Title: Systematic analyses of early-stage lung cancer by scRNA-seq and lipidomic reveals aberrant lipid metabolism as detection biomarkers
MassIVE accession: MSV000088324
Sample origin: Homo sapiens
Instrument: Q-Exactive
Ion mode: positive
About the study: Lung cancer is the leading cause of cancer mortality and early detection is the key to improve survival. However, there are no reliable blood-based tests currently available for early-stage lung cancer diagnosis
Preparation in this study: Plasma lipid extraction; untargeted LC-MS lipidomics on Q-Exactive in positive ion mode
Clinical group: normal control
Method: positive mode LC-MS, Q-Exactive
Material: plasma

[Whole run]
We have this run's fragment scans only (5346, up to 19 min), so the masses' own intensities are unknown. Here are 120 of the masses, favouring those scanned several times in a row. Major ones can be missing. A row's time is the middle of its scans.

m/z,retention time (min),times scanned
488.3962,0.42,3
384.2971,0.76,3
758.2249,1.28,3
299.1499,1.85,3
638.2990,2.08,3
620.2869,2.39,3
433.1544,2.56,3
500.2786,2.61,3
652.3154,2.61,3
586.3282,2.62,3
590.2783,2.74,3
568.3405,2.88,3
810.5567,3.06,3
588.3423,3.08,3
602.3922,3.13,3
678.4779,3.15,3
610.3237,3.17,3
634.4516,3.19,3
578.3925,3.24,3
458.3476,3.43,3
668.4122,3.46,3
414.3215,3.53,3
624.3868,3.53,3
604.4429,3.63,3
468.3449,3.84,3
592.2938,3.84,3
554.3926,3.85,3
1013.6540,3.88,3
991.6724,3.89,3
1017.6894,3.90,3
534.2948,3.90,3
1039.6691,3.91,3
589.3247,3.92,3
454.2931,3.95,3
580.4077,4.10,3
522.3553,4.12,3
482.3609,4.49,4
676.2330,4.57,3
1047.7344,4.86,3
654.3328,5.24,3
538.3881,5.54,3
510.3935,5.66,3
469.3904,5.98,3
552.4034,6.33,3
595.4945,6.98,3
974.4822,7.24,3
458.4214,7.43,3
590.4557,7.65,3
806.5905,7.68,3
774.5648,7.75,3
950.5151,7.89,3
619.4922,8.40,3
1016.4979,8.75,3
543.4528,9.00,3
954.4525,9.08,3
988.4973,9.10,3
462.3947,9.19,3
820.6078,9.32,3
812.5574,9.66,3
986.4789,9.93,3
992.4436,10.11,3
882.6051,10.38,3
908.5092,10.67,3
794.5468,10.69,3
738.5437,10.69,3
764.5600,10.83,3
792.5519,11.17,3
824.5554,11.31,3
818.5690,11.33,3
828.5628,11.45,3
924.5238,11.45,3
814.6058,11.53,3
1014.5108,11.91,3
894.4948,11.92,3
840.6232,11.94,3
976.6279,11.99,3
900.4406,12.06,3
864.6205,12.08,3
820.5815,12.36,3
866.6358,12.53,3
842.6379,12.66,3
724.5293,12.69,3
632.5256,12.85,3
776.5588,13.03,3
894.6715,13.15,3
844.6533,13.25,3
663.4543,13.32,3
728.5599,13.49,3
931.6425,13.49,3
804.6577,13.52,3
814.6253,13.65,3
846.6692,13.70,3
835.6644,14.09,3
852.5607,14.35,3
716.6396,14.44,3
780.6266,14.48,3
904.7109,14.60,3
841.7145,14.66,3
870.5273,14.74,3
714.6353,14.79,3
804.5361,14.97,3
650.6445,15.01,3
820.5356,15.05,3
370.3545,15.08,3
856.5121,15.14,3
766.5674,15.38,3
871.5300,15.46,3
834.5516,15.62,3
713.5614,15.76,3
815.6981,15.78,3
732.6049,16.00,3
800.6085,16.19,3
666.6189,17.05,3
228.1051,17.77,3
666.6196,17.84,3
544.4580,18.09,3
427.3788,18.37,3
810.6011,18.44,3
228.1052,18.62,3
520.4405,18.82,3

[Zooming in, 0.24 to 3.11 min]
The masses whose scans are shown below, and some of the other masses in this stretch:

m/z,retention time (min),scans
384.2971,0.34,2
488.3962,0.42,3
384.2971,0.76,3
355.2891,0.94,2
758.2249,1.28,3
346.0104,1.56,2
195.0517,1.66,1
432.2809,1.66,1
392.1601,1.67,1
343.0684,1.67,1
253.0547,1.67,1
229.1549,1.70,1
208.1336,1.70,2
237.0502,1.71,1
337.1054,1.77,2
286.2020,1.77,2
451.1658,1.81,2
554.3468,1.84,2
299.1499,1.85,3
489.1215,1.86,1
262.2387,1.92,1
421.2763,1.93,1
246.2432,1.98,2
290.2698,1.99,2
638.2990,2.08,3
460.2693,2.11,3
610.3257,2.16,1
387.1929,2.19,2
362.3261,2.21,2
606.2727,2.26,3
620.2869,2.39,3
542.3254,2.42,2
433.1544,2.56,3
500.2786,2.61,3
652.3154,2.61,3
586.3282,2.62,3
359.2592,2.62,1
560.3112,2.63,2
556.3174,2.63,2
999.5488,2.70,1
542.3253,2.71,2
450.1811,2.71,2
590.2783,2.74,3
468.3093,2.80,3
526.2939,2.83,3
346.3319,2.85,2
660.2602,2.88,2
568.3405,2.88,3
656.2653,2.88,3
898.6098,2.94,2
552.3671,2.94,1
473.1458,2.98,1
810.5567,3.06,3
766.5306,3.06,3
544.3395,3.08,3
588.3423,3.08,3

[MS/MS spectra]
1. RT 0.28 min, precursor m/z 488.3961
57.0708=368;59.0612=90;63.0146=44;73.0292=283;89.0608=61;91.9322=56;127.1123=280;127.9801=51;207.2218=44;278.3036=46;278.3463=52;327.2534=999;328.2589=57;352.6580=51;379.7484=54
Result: Best ion formula, uncertain: C27H54NO6+.
Fragment ions: 57.0708 C4H9+ | 73.0292 C3H5O2+ | 127.1123 C8H15O+ | 327.2534 C19H35O4+ loss of C8H19NO2

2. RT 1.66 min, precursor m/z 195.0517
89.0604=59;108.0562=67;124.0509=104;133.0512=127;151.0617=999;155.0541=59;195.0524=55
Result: C7H7N4O3+; most likely C7H6N4O3 as [M+H]+. No structure assigned. Likely class: Imidazopyrimidines.
Ranked candidates for C7H6N4O3 [M+H]+: Cn1cnc2ncn(C(=O)O)c(=O)c21 (in silico) 12% | Cn1cnc2c(=O)n(C(=O)O)cnc21 (in silico) 4% | other 84%
Fragment ions: 108.0562 C5H6N3+ loss of C2HNO3 | 124.0509 C5H6N3O+ loss of C2HNO2 | 133.0512 C6H5N4+ loss of CH2O3 | 151.0617 C6H7N4O+ loss of CO2 | 195.0524 C7H7N4O3+ precursor

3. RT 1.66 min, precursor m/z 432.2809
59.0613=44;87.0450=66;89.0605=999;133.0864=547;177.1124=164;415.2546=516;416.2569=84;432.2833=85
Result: Likely Nonaethylene glycol, OCCOCCOCCOCCOCCOCCOCCOCCOCCO (C18H38O10, [M+NH4]+). Likely class: Organooxygen compounds.
Ranked candidates for C18H38O10 [M+NH4]+: Nonaethylene glycol, OCCOCCOCCOCCOCCOCCOCCOCCOCCO 87% | other 13%
Fragment ions: 87.0450 C4H7O2+ | 89.0605 C4H9O2+ | 133.0864 C6H13O3+ | 177.1124 C8H17O4+ | 415.2546 C18H39O10+ loss of NH3 | 432.2833 C18H42NO10+ precursor

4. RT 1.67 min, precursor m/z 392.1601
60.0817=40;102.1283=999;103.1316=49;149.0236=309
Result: C21H27ClNO4+; most likely C21H26ClNO4 as [M+H]+. No structure assigned. Likely class: Isoquinolines and derivatives. This scan alone may not settle the call.
Ranked candidates for C21H26ClNO4 [M+H]+: COc1cc(Cl)c(CC2c3cc(OC)c(OC)cc3CCN2C)cc1OC 12% | COc1cc2c(cc1OC)C(Cc1ccc(OC)c(OC)c1Cl)N(C)CC2 (in silico) 3% | other 85%
Fragment ions: 60.0817 C3H10N+ | 102.1283 C6H16N+ | 149.0236 C8H5O3+

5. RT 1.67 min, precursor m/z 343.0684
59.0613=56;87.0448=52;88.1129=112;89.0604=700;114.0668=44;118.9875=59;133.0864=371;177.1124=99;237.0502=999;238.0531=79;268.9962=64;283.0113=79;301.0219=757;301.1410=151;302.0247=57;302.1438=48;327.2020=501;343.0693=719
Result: Formula candidates: C11H17N2NaO7P+, score 0.09. Mass differences fit C3H6 to 301.0219. By mass alone: 89.0604 C4H9O2+, 88.1129 C5H14N+, 87.0448 C4H7O2+, 59.0613 C2H7N2+. Commonly read as 89.0604 (polyethylene glycol unit), though other structures fit.

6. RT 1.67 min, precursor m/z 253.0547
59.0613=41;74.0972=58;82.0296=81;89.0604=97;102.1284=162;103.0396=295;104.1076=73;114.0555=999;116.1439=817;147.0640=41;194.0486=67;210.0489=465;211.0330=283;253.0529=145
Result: Best ion formula, uncertain: C7H10N4NaO5+. This ion alone may not settle the call.
Fragment ions: 59.0613 C2H7N2+ loss of C5H3N2NaO5 | 82.0296 C4H4NO+ loss of C3H6N3NaO4 | 89.0604 C4H9O2+ loss of C3HN4NaO3 | 103.0396 C4H7O3+ loss of C3H3N4NaO2 | 114.0555 C5H8NO2+ loss of C2H2N3NaO3 | 147.0640 C5H8N4Na+ loss of C2H2O5 | 210.0489 C6H9N3NaO4+ loss of HNCO | 211.0330 C6H8N2NaO5+ loss of CH2N2 | 253.0529 C7H10N4NaO5+ precursor

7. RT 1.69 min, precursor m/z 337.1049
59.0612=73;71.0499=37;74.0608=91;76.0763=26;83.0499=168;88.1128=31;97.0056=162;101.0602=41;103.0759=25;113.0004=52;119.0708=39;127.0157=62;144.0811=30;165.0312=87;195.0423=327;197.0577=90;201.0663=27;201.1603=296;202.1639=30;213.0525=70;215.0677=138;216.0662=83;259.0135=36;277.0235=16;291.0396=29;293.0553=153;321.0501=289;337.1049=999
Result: Composition C15H22KO6+; not identified further. This ion alone may not settle the call.

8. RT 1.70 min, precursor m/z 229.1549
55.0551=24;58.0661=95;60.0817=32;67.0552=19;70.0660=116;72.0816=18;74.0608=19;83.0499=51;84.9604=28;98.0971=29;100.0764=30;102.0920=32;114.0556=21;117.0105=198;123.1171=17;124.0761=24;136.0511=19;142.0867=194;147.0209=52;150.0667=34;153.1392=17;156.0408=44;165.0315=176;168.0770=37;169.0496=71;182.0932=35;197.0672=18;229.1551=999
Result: Best ion formula, uncertain: C11H21N2O3+.

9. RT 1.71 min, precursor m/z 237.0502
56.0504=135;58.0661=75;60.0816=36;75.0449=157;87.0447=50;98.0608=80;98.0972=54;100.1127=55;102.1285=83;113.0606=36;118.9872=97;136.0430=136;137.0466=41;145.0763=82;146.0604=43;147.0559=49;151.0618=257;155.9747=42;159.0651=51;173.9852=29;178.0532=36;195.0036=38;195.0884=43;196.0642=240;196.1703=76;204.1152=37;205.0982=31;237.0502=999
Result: Composition C6H15NaO6P+; not identified further. This ion alone may not settle the call.

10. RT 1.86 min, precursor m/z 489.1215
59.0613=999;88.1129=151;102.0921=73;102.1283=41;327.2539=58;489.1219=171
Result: By mass alone: 88.1129 C5H14N+, 59.0613 C2H7N2+.

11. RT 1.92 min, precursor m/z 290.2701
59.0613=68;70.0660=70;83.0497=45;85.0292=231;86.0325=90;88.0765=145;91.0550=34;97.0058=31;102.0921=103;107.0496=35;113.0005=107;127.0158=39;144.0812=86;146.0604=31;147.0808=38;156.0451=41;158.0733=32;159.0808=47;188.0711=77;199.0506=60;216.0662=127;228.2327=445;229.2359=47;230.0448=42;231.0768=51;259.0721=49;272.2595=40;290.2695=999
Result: Best ion formula, uncertain: C16H36NO3+. This scan alone may not settle the call.
Fragment ions: 70.0660 C4H8N+ | 83.0497 C5H7O+ | 85.0292 C4H5O2+ | 88.0765 C4H10NO+ | 91.0550 C7H7+ | 102.0921 C5H12NO+ loss of C11H24O2 | 228.2327 C14H30NO+ loss of C2H6O2 | 272.2595 C16H34NO2+ loss of H2O | 290.2695 C16H36NO3+ precursor

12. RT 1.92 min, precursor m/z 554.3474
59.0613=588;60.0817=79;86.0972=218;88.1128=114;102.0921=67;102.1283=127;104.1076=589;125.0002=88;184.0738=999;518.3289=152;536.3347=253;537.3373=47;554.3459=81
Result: Tentatively the lipid PC 18:0;O (C26H52NO9P, [M+H]+).
Fragment ions: 60.0817 C3H10N+ | 86.0972 C5H12N+ | 88.1128 C5H14N+ | 102.0921 C5H12NO+ | 102.1283 C6H16N+ | 104.1076 C5H14NO+ | 125.0002 C2H6O4P+ | 518.3289 C26H49NO7P+ loss of 2 H2O | 536.3347 C26H51NO8P+ loss of H2O | 554.3459 C26H53NO9P+ precursor

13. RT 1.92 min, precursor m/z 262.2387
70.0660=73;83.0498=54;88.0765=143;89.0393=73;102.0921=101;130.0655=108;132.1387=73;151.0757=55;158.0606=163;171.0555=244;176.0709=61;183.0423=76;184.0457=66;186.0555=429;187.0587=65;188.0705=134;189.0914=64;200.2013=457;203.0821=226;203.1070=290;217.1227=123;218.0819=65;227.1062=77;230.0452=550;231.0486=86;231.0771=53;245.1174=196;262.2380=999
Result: Best ion formula, uncertain: C14H32NO3+. This scan alone may not settle the call. Some main peaks are unassigned, so the spectrum may be mixed.

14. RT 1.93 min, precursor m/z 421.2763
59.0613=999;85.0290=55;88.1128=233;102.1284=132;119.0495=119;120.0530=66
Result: Formula candidates: C17H37N6O6+, score 0.10. By mass alone: 102.1284 C6H16N+, 88.1128 C5H14N+, 85.0290 C4H5O2+, 59.0613 C2H7N2+.

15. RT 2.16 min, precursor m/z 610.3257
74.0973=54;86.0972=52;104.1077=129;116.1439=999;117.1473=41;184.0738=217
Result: By mass alone: 116.1439 C7H18N+, 104.1077 C5H14NO+, 86.0972 C5H12N+, 74.0973 C4H12N+.

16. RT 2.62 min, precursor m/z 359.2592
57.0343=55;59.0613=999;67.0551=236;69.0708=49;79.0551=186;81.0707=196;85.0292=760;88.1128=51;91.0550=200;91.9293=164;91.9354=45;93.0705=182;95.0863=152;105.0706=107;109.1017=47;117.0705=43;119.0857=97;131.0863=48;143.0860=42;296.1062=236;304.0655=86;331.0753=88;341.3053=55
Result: Best ion formula, uncertain: C23H35O3+. May be an in-source fragment.
Fragment ions: 57.0343 C3H5O+ | 67.0551 C5H7+ | 69.0708 C5H9+ | 79.0551 C6H7+ | 81.0707 C6H9+ | 85.0292 C4H5O2+ | 91.0550 C7H7+ | 93.0705 C7H9+ | 95.0863 C7H11+ | 105.0706 C8H9+ | 109.1017 C8H13+ | 117.0705 C9H9+ | 119.0857 C9H11+ | 131.0863 C10H11+ | 143.0860 C11H11+

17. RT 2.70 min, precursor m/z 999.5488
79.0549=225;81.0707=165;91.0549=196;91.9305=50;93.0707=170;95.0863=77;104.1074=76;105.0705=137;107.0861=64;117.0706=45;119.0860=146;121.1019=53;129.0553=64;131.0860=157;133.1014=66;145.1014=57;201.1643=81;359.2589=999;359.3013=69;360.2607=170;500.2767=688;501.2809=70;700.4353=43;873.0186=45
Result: Probably LPE 20:5, C25H42NO7P, as [2M+H]+. This ion alone may not settle the call.
Fragment ions: 79.0549 C6H7+ | 81.0707 C6H9+ | 91.0549 C7H7+ | 93.0707 C7H9+ | 95.0863 C7H11+ | 104.1074 C5H14NO+ | 105.0705 C8H9+ | 107.0861 C8H11+ | 117.0706 C9H9+ | 119.0860 C9H11+ | 121.1019 C9H13+ | 129.0553 C6H9O3+ | 131.0860 C10H11+ | 133.1014 C10H13+ | 145.1014 C11H13+ | 201.1643 C15H21+

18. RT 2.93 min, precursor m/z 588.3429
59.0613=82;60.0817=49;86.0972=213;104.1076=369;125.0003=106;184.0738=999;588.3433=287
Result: By mass alone: 104.1076 C5H14NO+, 86.0972 C5H12N+, 59.0613 C2H7N2+. Commonly read as 104.1076 (choline), though other structures fit.

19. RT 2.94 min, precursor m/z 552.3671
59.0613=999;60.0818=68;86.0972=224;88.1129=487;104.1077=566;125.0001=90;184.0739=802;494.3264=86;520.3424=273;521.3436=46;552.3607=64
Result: Composition C27H55NO8P+; not identified further. Likely class: Glycerophospholipids.
Fragment ions: 60.0818 C3H10N+ | 86.0972 C5H12N+ | 88.1129 C5H14N+ | 104.1077 C5H14NO+ | 125.0001 C2H6O4P+ | 494.3264 C24H49NO7P+ loss of C3H6O | 520.3424 C26H51NO7P+ loss of CH4O

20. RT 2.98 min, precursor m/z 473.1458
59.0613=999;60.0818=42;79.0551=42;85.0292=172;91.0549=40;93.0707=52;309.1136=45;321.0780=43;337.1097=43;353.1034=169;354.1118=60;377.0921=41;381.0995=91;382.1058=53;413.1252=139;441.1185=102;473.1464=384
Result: Mass differences fit C2H4O2 to 413.1252. By mass alone: 93.0707 C7H9+, 85.0292 C4H5O2+, 59.0613 C2H7N2+. Commonly read as 85.0292 (the acylcarnitine marker), though other structures fit.

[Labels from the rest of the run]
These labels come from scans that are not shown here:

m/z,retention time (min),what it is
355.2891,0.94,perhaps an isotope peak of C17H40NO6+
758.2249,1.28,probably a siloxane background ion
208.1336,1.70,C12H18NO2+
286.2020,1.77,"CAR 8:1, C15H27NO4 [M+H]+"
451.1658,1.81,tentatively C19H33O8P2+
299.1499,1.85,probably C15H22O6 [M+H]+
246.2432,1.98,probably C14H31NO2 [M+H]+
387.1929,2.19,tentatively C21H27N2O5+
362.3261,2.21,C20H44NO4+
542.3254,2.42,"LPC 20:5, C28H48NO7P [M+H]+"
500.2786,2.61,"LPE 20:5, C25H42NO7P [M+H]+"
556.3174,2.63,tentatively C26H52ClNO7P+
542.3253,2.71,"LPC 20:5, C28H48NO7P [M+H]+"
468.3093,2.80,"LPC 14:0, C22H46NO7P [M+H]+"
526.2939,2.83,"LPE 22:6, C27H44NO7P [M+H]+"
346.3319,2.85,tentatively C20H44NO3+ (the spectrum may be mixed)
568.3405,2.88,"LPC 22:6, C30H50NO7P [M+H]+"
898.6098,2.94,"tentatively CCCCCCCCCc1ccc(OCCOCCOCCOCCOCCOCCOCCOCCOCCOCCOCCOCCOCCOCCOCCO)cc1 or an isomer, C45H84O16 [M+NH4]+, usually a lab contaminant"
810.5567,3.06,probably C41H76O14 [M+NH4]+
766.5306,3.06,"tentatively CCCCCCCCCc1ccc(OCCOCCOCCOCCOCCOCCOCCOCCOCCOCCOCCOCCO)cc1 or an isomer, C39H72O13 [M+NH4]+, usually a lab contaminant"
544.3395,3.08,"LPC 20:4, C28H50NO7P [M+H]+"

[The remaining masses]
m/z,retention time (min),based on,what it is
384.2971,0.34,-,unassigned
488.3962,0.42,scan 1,tentatively C27H54NO6+
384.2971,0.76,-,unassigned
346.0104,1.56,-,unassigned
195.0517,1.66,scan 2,probably C7H6N4O3 [M+H]+
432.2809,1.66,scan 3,"likely Nonaethylene glycol, C18H38O10 [M+NH4]+, usually a lab contaminant"
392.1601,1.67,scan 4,probably C21H26ClNO4 [M+H]+
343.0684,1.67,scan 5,unassigned
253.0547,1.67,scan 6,tentatively C7H10N4NaO5+
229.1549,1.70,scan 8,tentatively C11H21N2O3+
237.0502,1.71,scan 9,probably C6H15NaO6P+
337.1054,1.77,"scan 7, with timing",probably [M+K]+ of the molecule that gives 299.1499 (C15H22O6)
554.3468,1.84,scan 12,"tentatively PC 18:0;O, C26H52NO9P [M+H]+"
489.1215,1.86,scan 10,unassigned
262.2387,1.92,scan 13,tentatively C14H32NO3+ (the spectrum may be mixed)
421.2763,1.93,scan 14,unassigned
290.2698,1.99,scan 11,tentatively C16H36NO3+
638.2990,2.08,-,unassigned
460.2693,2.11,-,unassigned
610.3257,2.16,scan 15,unassigned
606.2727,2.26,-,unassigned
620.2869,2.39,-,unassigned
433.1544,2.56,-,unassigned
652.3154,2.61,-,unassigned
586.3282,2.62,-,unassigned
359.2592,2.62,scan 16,tentatively C23H35O3+
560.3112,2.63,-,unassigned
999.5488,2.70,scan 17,"likely LPE 20:5, C25H42NO7P [2M+H]+"
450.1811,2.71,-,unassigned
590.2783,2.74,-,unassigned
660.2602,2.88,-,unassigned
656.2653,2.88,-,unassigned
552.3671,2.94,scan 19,C27H55NO8P+
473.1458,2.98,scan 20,unassigned
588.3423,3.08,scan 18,unassigned

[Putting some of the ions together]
- At 1.85 min, 2 masses probably come from one molecule, C15H22O6: 299.1499 [M+H]+ and 337.1054 [M+K]+.